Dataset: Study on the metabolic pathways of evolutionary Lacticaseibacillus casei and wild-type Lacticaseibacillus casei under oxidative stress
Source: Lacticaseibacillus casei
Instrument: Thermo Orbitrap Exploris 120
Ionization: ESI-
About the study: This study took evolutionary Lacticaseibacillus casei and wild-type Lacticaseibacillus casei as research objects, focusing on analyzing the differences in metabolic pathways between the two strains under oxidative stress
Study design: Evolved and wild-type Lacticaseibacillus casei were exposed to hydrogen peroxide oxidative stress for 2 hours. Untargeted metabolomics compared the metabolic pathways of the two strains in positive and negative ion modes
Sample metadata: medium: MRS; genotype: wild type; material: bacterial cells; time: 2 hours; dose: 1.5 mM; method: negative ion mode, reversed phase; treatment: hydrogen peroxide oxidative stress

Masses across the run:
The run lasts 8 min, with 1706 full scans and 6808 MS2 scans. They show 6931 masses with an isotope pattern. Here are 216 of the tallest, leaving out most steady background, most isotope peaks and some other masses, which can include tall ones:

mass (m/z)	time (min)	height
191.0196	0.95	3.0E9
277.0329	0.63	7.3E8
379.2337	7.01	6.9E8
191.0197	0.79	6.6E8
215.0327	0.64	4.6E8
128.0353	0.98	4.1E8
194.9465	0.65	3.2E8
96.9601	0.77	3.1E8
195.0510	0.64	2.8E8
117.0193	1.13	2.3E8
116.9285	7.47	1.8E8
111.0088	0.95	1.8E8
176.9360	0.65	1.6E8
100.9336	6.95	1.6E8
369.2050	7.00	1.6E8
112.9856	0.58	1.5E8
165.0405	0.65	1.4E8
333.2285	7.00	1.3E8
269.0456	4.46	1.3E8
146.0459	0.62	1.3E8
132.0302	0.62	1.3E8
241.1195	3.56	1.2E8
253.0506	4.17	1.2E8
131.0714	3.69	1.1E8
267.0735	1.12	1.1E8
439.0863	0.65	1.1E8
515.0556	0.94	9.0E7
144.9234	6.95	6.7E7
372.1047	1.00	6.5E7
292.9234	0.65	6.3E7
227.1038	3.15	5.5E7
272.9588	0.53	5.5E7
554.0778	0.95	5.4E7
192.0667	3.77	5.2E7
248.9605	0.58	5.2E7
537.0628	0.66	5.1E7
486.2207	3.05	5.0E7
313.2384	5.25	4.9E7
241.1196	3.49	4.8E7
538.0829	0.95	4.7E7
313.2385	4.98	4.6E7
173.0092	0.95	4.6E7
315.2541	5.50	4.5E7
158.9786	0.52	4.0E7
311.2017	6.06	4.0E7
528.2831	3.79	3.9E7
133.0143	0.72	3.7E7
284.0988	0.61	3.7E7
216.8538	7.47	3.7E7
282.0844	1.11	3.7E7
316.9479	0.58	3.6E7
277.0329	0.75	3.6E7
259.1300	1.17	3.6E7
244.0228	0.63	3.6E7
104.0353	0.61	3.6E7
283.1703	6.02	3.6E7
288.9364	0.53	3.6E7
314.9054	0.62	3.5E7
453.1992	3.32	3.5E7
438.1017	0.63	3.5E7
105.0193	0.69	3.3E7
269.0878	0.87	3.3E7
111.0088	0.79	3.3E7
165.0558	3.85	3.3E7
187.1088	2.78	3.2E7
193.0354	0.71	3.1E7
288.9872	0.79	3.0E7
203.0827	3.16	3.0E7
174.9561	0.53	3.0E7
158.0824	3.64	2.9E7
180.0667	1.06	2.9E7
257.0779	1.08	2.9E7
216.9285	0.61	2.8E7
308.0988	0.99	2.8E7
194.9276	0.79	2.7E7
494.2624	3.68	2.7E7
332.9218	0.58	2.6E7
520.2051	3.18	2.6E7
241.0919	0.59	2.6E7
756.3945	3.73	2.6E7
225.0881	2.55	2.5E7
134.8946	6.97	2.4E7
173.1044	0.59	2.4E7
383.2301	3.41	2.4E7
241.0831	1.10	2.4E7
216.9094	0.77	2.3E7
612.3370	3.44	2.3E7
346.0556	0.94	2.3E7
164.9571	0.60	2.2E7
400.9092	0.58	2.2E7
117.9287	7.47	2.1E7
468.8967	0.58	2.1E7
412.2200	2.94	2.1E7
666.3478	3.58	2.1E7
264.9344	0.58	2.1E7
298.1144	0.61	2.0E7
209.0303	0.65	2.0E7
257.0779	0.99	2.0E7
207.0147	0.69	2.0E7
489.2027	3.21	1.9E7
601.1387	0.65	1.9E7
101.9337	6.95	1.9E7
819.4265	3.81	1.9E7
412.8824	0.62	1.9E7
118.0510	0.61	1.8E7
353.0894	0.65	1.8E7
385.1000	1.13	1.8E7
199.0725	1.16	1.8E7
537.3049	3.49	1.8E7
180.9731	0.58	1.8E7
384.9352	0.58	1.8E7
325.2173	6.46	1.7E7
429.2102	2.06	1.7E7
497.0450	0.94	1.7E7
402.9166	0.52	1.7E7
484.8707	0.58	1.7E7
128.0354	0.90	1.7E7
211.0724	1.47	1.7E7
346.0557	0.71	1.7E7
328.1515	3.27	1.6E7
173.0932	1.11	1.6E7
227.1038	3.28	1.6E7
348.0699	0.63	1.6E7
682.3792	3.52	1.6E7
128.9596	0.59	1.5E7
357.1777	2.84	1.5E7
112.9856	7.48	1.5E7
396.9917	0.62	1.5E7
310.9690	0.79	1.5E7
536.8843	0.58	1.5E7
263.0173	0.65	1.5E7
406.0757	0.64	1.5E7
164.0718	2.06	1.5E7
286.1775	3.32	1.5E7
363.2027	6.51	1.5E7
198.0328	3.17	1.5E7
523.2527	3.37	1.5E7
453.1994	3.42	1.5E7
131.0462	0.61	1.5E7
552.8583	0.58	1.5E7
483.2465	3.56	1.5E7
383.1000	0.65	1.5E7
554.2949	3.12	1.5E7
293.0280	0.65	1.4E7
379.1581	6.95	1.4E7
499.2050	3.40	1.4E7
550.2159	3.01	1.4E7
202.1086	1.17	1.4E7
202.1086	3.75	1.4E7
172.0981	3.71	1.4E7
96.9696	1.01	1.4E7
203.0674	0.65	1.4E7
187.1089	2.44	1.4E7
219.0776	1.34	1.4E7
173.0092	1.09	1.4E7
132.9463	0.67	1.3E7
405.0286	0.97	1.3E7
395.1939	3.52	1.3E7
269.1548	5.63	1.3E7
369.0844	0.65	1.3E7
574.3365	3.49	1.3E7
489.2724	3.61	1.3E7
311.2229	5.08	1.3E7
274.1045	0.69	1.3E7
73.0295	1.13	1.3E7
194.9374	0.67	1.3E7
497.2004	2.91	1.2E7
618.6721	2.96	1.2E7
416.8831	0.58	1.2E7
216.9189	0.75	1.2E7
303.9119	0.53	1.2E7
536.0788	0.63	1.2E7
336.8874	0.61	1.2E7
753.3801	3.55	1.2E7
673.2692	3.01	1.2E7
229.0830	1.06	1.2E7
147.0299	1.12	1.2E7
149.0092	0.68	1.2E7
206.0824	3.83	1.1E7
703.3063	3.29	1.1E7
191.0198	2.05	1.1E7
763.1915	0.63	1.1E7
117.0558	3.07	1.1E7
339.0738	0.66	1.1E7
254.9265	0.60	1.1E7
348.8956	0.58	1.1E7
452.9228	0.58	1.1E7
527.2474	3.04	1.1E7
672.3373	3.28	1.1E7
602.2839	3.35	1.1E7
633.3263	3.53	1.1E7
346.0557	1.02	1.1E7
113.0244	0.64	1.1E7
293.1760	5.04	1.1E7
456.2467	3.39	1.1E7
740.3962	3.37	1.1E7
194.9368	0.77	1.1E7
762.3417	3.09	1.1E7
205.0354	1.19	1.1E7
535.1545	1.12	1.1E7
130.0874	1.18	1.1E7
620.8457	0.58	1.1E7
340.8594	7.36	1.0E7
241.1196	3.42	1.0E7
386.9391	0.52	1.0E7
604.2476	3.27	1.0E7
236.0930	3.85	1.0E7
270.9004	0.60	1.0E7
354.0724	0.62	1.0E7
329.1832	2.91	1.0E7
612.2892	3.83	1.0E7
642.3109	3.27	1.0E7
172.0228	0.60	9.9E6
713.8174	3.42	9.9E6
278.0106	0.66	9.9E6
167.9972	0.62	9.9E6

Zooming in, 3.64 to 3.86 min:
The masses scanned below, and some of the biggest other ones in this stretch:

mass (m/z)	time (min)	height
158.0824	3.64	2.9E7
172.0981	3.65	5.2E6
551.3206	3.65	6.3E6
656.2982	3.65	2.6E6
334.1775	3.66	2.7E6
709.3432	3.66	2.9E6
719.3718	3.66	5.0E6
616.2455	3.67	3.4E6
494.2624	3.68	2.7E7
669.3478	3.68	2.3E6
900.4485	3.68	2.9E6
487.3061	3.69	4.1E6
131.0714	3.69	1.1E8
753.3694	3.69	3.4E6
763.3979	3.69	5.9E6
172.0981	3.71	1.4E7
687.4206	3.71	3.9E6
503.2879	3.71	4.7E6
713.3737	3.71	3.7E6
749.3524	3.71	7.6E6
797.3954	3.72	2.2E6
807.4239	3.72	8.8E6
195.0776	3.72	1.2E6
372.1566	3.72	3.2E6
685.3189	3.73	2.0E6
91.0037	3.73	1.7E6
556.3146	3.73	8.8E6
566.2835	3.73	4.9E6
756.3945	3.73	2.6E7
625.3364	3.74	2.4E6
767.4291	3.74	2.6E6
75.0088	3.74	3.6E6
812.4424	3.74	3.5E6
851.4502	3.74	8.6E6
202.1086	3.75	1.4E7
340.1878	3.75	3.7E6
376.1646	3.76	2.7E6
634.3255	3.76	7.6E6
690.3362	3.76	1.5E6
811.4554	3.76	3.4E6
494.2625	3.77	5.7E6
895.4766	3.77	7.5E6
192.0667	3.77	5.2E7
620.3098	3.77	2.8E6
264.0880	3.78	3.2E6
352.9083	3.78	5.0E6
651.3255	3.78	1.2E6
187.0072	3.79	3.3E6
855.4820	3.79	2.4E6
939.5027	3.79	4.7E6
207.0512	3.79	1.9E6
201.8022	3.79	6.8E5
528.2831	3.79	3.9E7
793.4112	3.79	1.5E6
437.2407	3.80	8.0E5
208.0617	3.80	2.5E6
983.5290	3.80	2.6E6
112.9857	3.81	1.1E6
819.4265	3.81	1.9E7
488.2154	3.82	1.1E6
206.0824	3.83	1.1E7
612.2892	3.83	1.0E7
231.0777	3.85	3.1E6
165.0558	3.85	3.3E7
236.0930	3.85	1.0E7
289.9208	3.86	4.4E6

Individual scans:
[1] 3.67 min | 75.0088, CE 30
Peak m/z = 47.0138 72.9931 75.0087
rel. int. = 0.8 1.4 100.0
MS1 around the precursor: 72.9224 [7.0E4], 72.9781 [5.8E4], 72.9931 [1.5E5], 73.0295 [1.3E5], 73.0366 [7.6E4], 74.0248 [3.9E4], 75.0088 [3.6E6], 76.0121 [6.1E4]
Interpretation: Composition C2H3O3-; not identified further. Possibly formed in the source.

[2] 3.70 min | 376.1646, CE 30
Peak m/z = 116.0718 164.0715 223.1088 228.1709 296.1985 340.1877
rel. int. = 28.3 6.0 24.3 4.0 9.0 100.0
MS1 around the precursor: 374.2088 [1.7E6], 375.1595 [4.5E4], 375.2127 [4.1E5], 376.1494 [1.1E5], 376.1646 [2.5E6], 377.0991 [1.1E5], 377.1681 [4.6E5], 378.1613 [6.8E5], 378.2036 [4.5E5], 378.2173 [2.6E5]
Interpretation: Tentative composition C16H27ClN3O5-.
Chance of each structure for C16H27N3O5 [M+Cl]-: CCC(C)C(NC(=O)C1CCC(=O)N1)C(=O)NC(C(=O)O)C(C)C (in silico), p=0.10; CC(C)CC(NC(=O)C1CCC(=O)N1)C(=O)NC(C(=O)O)C(C)C (in silico), p=0.03; something else, p=0.87

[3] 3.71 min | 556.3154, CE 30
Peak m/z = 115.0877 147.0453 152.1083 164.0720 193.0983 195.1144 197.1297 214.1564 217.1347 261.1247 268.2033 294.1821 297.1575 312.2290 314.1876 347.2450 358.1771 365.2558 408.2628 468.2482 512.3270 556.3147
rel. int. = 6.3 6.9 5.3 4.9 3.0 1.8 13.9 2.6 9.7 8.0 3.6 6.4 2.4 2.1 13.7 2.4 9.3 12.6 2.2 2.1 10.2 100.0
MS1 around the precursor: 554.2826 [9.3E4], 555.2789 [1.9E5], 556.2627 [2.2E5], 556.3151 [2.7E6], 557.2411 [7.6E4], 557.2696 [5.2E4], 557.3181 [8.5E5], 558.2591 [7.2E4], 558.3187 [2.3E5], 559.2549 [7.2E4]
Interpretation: Likely CC(C)C(N)C(=O)NC(C(=O)N1CCCC1C(=O)N1CCCC1C(=O)NC(Cc1ccccc1)C(=O)O)C(C)C or a close isomer (C29H43N5O6, [M-H]-).

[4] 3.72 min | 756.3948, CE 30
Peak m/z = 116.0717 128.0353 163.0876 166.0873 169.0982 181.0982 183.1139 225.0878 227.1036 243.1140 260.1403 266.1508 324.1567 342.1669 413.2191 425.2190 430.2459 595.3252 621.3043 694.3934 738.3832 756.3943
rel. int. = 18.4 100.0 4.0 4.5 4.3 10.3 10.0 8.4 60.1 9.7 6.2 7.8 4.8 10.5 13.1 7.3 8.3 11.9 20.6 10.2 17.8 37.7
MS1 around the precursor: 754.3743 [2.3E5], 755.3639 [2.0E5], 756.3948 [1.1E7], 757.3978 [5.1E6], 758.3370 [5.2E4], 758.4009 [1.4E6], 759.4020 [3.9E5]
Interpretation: Likely formula C37H55N7O10 ([M-H]-, ion C37H54N7O10-).

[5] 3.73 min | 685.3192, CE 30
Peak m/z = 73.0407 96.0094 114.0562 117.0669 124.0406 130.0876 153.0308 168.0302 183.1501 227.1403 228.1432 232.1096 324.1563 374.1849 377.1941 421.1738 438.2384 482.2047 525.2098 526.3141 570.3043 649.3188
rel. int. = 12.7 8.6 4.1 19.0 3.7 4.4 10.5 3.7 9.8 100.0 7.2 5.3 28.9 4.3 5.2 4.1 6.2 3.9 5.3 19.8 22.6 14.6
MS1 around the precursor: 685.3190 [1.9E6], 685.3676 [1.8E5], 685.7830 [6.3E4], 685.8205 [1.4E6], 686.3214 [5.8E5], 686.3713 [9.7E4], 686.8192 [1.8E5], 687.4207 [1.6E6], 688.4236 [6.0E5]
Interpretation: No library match. Formula: undetermined. Low-mass fragments fit 153.0308 C6H5N2O3-, 117.0669 C4H9N2O2-, 96.0094 C4H2NO2-, 73.0407 C2H5N2O-.

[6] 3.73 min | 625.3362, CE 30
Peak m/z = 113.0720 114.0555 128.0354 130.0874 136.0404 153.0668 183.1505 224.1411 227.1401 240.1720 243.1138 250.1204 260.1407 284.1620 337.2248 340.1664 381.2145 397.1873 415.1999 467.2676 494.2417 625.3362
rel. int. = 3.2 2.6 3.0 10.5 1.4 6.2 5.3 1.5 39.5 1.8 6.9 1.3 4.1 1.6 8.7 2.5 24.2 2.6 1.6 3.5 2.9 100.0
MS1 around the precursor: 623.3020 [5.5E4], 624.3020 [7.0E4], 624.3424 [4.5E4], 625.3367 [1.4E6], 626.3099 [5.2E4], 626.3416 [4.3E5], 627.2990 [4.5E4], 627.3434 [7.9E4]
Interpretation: [M-H]- of C32H46N6O7; a weak lead is Isoleucine, L-prolyl-phenylalanyl-prolylglycyl-prolyl-, CCC(C)C(NC(=O)C1CCCN1C(=O)CNC(=O)C1CCCN1C(=O)C(Cc1ccccc1)NC(=O)C1CCCN1)C(=O)O or something close to it.
Chance of each structure for C32H46N6O7 [M-H]-: Isoleucine, L-prolyl-phenylalanyl-prolylglycyl-prolyl-, CCC(C)C(NC(=O)C1CCCN1C(=O)CNC(=O)C1CCCN1C(=O)C(Cc1ccccc1)NC(=O)C1CCCN1)C(=O)O, p=0.37; CC(C)CC(NC(=O)C1CCCN1C(=O)CNC(=O)C1CCCN1C(=O)C(Cc1ccccc1)NC(=O)C1CCCN1)C(=O)O (in silico), p=0.05; something else, p=0.58

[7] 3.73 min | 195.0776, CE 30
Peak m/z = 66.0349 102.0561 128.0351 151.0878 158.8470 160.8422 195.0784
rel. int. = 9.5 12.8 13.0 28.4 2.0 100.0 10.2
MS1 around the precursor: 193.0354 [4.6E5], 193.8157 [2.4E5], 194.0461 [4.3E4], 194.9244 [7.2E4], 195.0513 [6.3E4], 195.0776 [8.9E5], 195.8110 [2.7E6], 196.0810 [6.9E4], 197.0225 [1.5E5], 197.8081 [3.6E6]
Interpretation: Tentative composition C9H11N2O3-. Possibly formed in the source. Some main peaks are unassigned, so the spectrum may be mixed. The spectrum may be mixed.

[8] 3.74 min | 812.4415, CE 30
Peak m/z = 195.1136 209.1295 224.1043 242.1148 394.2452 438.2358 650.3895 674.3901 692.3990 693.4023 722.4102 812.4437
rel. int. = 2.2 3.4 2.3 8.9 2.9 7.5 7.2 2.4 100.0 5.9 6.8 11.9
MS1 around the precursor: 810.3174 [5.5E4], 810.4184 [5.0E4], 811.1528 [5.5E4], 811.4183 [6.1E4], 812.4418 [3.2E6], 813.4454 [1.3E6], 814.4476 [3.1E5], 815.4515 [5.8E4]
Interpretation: Tentative composition C37H62N7O13-.

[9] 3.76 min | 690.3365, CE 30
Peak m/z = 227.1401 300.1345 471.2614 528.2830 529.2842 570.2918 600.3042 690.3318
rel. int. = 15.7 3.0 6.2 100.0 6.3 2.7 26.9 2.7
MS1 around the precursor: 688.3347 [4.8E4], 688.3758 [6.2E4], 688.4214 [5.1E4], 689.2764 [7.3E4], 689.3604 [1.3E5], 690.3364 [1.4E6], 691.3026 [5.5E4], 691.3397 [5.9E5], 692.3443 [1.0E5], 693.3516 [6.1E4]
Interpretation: Likely formula C33H49N5O11 ([M-H]-, ion C33H48N5O11-).
Chance of each structure for C33H49N5O11 [M-H]-: CC(C)CC(NC(=O)C1CCCN1C(=O)C(Cc1ccccc1)NC(=O)C1CCCN1C(=O)CNCC(=O)C(O)C(O)C(O)CO)C(=O)O (in silico), p=0.09; CCC(C)C(NC(=O)C1CCCN1C(=O)C(Cc1ccccc1)NC(=O)C1CCCN1C(=O)CNCC(=O)C(O)C(O)C(O)CO)C(=O)O (in silico), p=0.05; something else, p=0.86

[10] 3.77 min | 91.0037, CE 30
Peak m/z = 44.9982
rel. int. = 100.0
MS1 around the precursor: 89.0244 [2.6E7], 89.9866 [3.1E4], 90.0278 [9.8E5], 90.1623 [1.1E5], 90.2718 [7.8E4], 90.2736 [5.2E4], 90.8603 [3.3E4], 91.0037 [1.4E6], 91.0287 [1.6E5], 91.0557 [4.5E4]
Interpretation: Composition C2H3O4-; not identified further. This scan alone may not settle the call.

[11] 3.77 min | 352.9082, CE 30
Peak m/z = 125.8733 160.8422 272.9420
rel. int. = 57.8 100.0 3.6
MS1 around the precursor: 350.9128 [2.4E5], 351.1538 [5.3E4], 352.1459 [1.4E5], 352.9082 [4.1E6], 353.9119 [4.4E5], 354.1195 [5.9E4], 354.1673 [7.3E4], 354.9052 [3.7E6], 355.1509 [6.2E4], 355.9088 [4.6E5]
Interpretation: Likely inorganic or metal-containing ion.

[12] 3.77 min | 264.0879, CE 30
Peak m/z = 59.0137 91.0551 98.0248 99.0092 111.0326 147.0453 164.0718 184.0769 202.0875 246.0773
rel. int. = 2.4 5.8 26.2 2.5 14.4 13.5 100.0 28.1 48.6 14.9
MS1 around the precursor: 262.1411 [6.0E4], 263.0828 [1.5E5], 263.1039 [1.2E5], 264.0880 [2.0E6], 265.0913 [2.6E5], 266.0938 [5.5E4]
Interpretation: Tentatively N-succinyl-phenylalanine, O=C(O)CCC(=O)NC(Cc1ccccc1)C(=O)O (C13H15NO5, [M-H]-).
Chance of each structure for C13H15NO5 [M-H]-: N-succinyl-phenylalanine, O=C(O)CCC(=O)NC(Cc1ccccc1)C(=O)O, p=0.69; something else, p=0.31

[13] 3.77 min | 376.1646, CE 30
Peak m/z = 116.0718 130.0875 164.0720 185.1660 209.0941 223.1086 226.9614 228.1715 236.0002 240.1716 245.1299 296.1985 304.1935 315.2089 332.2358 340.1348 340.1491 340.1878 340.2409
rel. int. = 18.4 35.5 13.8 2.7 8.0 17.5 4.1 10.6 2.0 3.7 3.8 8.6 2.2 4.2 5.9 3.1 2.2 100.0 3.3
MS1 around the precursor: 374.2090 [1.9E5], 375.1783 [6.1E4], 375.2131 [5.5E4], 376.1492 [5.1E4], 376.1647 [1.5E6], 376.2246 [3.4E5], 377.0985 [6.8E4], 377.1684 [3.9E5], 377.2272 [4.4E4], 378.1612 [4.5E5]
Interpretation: Tentative composition C16H27ClN3O5-.
Chance of each structure for C16H27N3O5 [M+Cl]-: CCC(C)C(NC(=O)C1CCC(=O)N1)C(=O)NC(C(=O)O)C(C)C (in silico), p=0.10; CC(C)CC(NC(=O)C1CCC(=O)N1)C(=O)NC(C(=O)O)C(C)C (in silico), p=0.03; something else, p=0.87

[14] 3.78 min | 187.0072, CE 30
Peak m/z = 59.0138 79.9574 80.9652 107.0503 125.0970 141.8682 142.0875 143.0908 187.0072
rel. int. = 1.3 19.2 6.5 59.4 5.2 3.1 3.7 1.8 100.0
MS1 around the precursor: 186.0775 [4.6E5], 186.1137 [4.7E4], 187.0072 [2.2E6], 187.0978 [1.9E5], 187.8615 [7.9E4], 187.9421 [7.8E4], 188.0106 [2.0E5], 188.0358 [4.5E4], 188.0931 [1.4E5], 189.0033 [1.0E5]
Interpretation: [M-H]- of C7H8O4S, probably p-Cresol sulfate, Cc1ccc(OS(=O)(=O)O)cc1.
Chance of each structure for C7H8O4S [M-H]-: p-Cresol sulfate, Cc1ccc(OS(=O)(=O)O)cc1, p=0.73; o-cresol sulfate, Cc1ccccc1OS(=O)(=O)O, p=0.05; something else, p=0.22

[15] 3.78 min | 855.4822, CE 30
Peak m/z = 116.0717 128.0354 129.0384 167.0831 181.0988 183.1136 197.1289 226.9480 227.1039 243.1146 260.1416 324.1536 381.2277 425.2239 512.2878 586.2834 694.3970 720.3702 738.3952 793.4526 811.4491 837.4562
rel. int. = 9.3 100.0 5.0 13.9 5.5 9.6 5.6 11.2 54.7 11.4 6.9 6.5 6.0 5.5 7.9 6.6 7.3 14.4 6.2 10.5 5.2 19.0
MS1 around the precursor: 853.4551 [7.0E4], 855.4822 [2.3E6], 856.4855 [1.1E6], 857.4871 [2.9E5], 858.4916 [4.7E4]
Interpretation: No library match. Formula: undetermined. Low-mass fragments fit 128.0354 C5H6NO3-, 116.0717 C5H10NO2-.

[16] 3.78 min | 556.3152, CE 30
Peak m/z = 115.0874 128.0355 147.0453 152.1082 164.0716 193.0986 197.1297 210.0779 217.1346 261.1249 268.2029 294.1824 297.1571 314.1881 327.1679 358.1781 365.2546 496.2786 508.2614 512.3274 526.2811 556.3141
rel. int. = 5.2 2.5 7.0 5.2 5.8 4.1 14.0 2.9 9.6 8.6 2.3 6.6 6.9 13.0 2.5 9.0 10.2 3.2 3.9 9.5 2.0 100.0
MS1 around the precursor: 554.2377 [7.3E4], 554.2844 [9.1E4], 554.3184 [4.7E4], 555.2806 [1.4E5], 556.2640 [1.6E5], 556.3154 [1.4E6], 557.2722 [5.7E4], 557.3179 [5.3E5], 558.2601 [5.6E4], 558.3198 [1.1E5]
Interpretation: Likely CC(C)C(N)C(=O)NC(C(=O)N1CCCC1C(=O)N1CCCC1C(=O)NC(Cc1ccccc1)C(=O)O)C(C)C or a close isomer (C29H43N5O6, [M-H]-).

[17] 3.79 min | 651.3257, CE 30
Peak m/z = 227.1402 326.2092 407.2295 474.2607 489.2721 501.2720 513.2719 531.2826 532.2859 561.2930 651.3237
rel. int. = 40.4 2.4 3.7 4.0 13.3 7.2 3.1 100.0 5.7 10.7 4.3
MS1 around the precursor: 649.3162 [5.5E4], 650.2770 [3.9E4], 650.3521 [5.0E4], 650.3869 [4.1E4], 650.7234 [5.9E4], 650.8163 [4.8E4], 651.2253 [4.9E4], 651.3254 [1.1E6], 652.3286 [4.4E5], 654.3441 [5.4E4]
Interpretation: Likely formula C31H48N4O11 ([M-H]-, ion C31H47N4O11-).
Chance of each structure for C31H48N4O11 [M-H]-: CC(C)CC(NC(=O)C1CCCN1C(=O)C(NC(=O)C(Cc1ccc(O)cc1)NCC(=O)C(O)C(O)C(O)CO)C(C)C)C(=O)O (in silico), p=0.09; CCC(C)C(NC(=O)C1CCCN1C(=O)C(NC(=O)C(Cc1ccc(O)cc1)NCC(=O)C(O)C(O)C(O)CO)C(C)C)C(=O)O (in silico), p=0.05; something else, p=0.86

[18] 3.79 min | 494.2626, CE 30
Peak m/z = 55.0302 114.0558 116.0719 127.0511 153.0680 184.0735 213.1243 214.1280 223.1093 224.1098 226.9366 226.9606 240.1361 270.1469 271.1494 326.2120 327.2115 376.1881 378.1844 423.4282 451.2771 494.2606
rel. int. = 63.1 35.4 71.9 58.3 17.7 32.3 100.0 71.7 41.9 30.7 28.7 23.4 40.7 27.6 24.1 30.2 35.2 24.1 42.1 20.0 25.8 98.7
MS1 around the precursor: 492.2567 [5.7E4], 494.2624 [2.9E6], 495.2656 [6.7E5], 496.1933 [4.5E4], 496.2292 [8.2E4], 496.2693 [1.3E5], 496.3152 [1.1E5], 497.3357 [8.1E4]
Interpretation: Likely formula C23H37N5O7 ([M-H]-, ion C23H36N5O7-). This scan alone may not settle the call.

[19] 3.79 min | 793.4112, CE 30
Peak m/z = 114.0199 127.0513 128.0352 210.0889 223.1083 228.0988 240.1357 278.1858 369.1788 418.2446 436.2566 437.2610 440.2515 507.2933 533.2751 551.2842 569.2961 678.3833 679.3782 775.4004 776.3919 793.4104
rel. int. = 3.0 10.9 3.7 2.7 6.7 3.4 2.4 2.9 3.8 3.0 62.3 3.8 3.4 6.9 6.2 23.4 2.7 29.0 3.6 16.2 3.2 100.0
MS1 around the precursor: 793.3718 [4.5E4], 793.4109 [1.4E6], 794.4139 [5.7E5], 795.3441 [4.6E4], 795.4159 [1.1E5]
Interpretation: Likely formula C36H58N8O12 ([M-H]-, ion C36H57N8O12-).

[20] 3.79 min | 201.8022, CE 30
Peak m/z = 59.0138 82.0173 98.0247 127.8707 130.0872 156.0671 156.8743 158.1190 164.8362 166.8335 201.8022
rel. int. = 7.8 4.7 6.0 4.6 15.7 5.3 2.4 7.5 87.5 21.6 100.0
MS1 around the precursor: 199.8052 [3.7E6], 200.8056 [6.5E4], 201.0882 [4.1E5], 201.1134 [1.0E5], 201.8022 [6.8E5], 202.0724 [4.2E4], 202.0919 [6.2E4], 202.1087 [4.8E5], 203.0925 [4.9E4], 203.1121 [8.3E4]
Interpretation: Likely inorganic or metal-containing ion. The spectrum may be mixed.

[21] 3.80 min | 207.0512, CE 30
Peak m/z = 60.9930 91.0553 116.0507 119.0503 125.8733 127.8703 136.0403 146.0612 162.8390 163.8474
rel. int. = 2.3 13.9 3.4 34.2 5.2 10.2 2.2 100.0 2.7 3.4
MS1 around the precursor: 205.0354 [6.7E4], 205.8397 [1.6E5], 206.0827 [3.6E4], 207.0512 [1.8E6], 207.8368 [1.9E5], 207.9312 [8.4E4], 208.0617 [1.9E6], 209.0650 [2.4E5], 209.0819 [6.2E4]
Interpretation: Tentative composition C7H11O7-. Some main peaks are unassigned, so the spectrum may be mixed.

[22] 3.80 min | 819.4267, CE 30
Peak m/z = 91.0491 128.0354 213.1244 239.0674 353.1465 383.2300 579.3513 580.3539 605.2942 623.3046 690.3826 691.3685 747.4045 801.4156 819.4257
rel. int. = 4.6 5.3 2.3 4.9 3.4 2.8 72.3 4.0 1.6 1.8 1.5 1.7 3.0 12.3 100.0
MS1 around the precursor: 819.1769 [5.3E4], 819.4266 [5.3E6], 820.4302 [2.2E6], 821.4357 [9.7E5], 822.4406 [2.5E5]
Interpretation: Likely formula C38H60N8O12 ([M-H]-, ion C38H59N8O12-).

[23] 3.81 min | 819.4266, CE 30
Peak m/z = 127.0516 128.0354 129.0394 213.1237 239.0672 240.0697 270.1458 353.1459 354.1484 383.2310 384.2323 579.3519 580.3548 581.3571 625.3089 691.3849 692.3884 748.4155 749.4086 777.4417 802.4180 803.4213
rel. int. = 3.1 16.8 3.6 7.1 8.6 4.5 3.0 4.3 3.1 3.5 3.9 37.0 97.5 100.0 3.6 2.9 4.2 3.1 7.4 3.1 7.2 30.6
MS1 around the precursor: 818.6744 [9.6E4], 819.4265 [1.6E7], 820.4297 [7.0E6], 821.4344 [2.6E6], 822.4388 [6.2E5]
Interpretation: Likely formula C38H60N8O12 ([M-H]-, ion C38H59N8O12-). This scan alone may not settle the call.

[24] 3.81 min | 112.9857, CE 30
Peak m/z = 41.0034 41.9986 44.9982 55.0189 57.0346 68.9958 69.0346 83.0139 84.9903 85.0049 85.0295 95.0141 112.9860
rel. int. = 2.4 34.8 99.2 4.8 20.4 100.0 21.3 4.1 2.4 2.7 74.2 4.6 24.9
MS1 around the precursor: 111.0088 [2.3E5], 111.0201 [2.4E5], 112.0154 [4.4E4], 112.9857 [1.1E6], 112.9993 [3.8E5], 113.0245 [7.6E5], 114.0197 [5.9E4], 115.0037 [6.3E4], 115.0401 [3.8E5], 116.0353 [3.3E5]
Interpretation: Tentatively Trifluoroacetic acid, O=C(O)C(F)(F)F (C2HF3O2, [M-H]-). Some main peaks are unassigned, so the spectrum may be mixed. The spectrum may be mixed.

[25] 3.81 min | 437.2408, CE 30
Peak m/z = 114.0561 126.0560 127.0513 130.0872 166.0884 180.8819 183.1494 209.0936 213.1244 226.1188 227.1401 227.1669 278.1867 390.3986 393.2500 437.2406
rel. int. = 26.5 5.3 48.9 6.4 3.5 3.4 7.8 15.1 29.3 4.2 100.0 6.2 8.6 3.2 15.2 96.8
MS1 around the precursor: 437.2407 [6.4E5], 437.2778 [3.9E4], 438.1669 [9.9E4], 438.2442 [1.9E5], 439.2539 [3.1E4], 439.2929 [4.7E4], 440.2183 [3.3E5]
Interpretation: Tentative composition C21H33N4O6-.

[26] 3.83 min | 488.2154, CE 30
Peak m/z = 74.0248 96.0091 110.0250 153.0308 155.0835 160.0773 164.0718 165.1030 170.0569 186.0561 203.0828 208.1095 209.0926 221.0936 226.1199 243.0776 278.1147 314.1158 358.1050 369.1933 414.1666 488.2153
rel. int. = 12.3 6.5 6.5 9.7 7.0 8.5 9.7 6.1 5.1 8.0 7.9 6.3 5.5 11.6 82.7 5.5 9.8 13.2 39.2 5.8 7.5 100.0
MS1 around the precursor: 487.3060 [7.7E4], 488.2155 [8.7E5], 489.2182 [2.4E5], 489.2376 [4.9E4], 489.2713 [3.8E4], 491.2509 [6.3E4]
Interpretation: Tentative composition C23H30N5O7-.

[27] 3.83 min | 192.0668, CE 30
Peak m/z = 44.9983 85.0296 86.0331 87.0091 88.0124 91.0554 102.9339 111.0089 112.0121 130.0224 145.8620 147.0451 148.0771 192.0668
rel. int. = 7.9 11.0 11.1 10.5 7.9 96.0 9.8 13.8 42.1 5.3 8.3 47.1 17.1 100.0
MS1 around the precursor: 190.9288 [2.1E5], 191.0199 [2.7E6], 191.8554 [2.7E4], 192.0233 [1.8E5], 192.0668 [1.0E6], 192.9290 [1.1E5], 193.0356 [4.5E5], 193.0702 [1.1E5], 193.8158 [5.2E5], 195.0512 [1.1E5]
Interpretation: Tentatively N-Formyl-phenylalanine, O=CNC(Cc1ccccc1)C(=O)O (C10H11NO3, [M-H]-).
Chance of each structure for C10H11NO3 [M-H]-: N-Formyl-phenylalanine, O=CNC(Cc1ccccc1)C(=O)O, p=0.62; (1-formamido-2-phenylethyl) formate, O=CNC(Cc1ccccc1)OC=O, p=0.07; something else, p=0.31

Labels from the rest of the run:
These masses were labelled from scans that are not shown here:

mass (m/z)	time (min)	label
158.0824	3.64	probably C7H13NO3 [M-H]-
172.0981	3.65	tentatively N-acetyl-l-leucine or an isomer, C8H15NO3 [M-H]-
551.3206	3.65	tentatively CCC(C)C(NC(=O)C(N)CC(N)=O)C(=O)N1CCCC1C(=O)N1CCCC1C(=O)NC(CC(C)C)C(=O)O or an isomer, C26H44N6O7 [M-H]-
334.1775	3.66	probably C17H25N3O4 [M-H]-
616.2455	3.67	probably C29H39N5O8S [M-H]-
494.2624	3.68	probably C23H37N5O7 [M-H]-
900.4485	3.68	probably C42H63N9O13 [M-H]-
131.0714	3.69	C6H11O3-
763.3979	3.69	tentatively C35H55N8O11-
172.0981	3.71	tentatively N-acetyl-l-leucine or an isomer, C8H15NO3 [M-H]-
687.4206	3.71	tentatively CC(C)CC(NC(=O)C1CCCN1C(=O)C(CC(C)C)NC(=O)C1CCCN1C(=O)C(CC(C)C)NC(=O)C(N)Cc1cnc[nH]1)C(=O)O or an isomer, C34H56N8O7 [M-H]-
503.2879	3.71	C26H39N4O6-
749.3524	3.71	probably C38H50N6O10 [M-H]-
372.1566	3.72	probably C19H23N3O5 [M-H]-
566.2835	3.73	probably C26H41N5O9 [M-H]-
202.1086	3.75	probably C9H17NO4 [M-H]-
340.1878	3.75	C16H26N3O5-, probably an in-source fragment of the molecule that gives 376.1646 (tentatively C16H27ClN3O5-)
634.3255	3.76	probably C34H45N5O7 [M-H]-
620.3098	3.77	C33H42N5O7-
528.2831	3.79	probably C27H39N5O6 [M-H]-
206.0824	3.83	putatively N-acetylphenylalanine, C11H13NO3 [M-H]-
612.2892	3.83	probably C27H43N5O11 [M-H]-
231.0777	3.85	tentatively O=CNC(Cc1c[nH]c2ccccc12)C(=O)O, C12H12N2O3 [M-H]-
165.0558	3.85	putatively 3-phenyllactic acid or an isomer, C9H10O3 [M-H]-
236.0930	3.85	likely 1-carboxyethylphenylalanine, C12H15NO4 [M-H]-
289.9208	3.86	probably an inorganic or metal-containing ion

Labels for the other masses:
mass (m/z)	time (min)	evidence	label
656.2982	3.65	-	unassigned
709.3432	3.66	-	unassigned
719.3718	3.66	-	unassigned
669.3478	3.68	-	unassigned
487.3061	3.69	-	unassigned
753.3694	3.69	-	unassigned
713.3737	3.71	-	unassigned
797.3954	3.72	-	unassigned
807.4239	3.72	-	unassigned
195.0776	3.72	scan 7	tentatively C9H11N2O3- (the spectrum may be mixed)
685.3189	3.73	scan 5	unassigned
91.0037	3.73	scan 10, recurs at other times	probably C2H3O4- (perhaps background, or a peak's tail)
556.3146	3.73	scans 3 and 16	likely CC(C)C(N)C(=O)NC(C(=O)N1CCCC1C(=O)N1CCCC1C(=O)NC(Cc1ccccc1)C(=O)O)C(C)C or an isomer, C29H43N5O6 [M-H]-
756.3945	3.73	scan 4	probably C37H55N7O10 [M-H]-
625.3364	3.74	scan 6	tentatively Isoleucine, L-prolyl-phenylalanyl-prolylglycyl-prolyl- or an isomer, C32H46N6O7 [M-H]-
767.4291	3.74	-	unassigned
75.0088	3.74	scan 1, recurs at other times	probably C2H3O3- (perhaps background, or a peak's tail)
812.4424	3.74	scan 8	tentatively C37H62N7O13-
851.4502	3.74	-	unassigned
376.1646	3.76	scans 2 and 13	tentatively C16H27ClN3O5-
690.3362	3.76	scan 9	probably C33H49N5O11 [M-H]-
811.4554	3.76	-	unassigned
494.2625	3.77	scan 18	probably C23H37N5O7 [M-H]-
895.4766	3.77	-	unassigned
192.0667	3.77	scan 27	tentatively N-Formyl-phenylalanine, C10H11NO3 [M-H]-
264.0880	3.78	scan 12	tentatively N-succinyl-phenylalanine, C13H15NO5 [M-H]-
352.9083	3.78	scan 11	probably an inorganic or metal-containing ion
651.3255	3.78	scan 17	probably C31H48N4O11 [M-H]-
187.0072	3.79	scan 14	likely p-Cresol sulfate, C7H8O4S [M-H]-
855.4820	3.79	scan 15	unassigned
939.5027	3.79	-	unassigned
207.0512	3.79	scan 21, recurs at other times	tentatively C7H11O7- (the spectrum may be mixed) (perhaps background, or a peak's tail)
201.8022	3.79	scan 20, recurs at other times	probably an inorganic or metal-containing ion (perhaps background, or a peak's tail)
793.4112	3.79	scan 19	probably C36H58N8O12 [M-H]-
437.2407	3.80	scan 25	tentatively C21H33N4O6-
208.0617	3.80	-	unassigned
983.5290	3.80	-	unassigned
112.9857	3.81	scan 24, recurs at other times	tentatively Trifluoroacetic acid, C2HF3O2 [M-H]- (the spectrum may be mixed), usually a lab contaminant (perhaps background, or a peak's tail)
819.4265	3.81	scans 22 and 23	probably C38H60N8O12 [M-H]-
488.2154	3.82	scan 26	tentatively C23H30N5O7-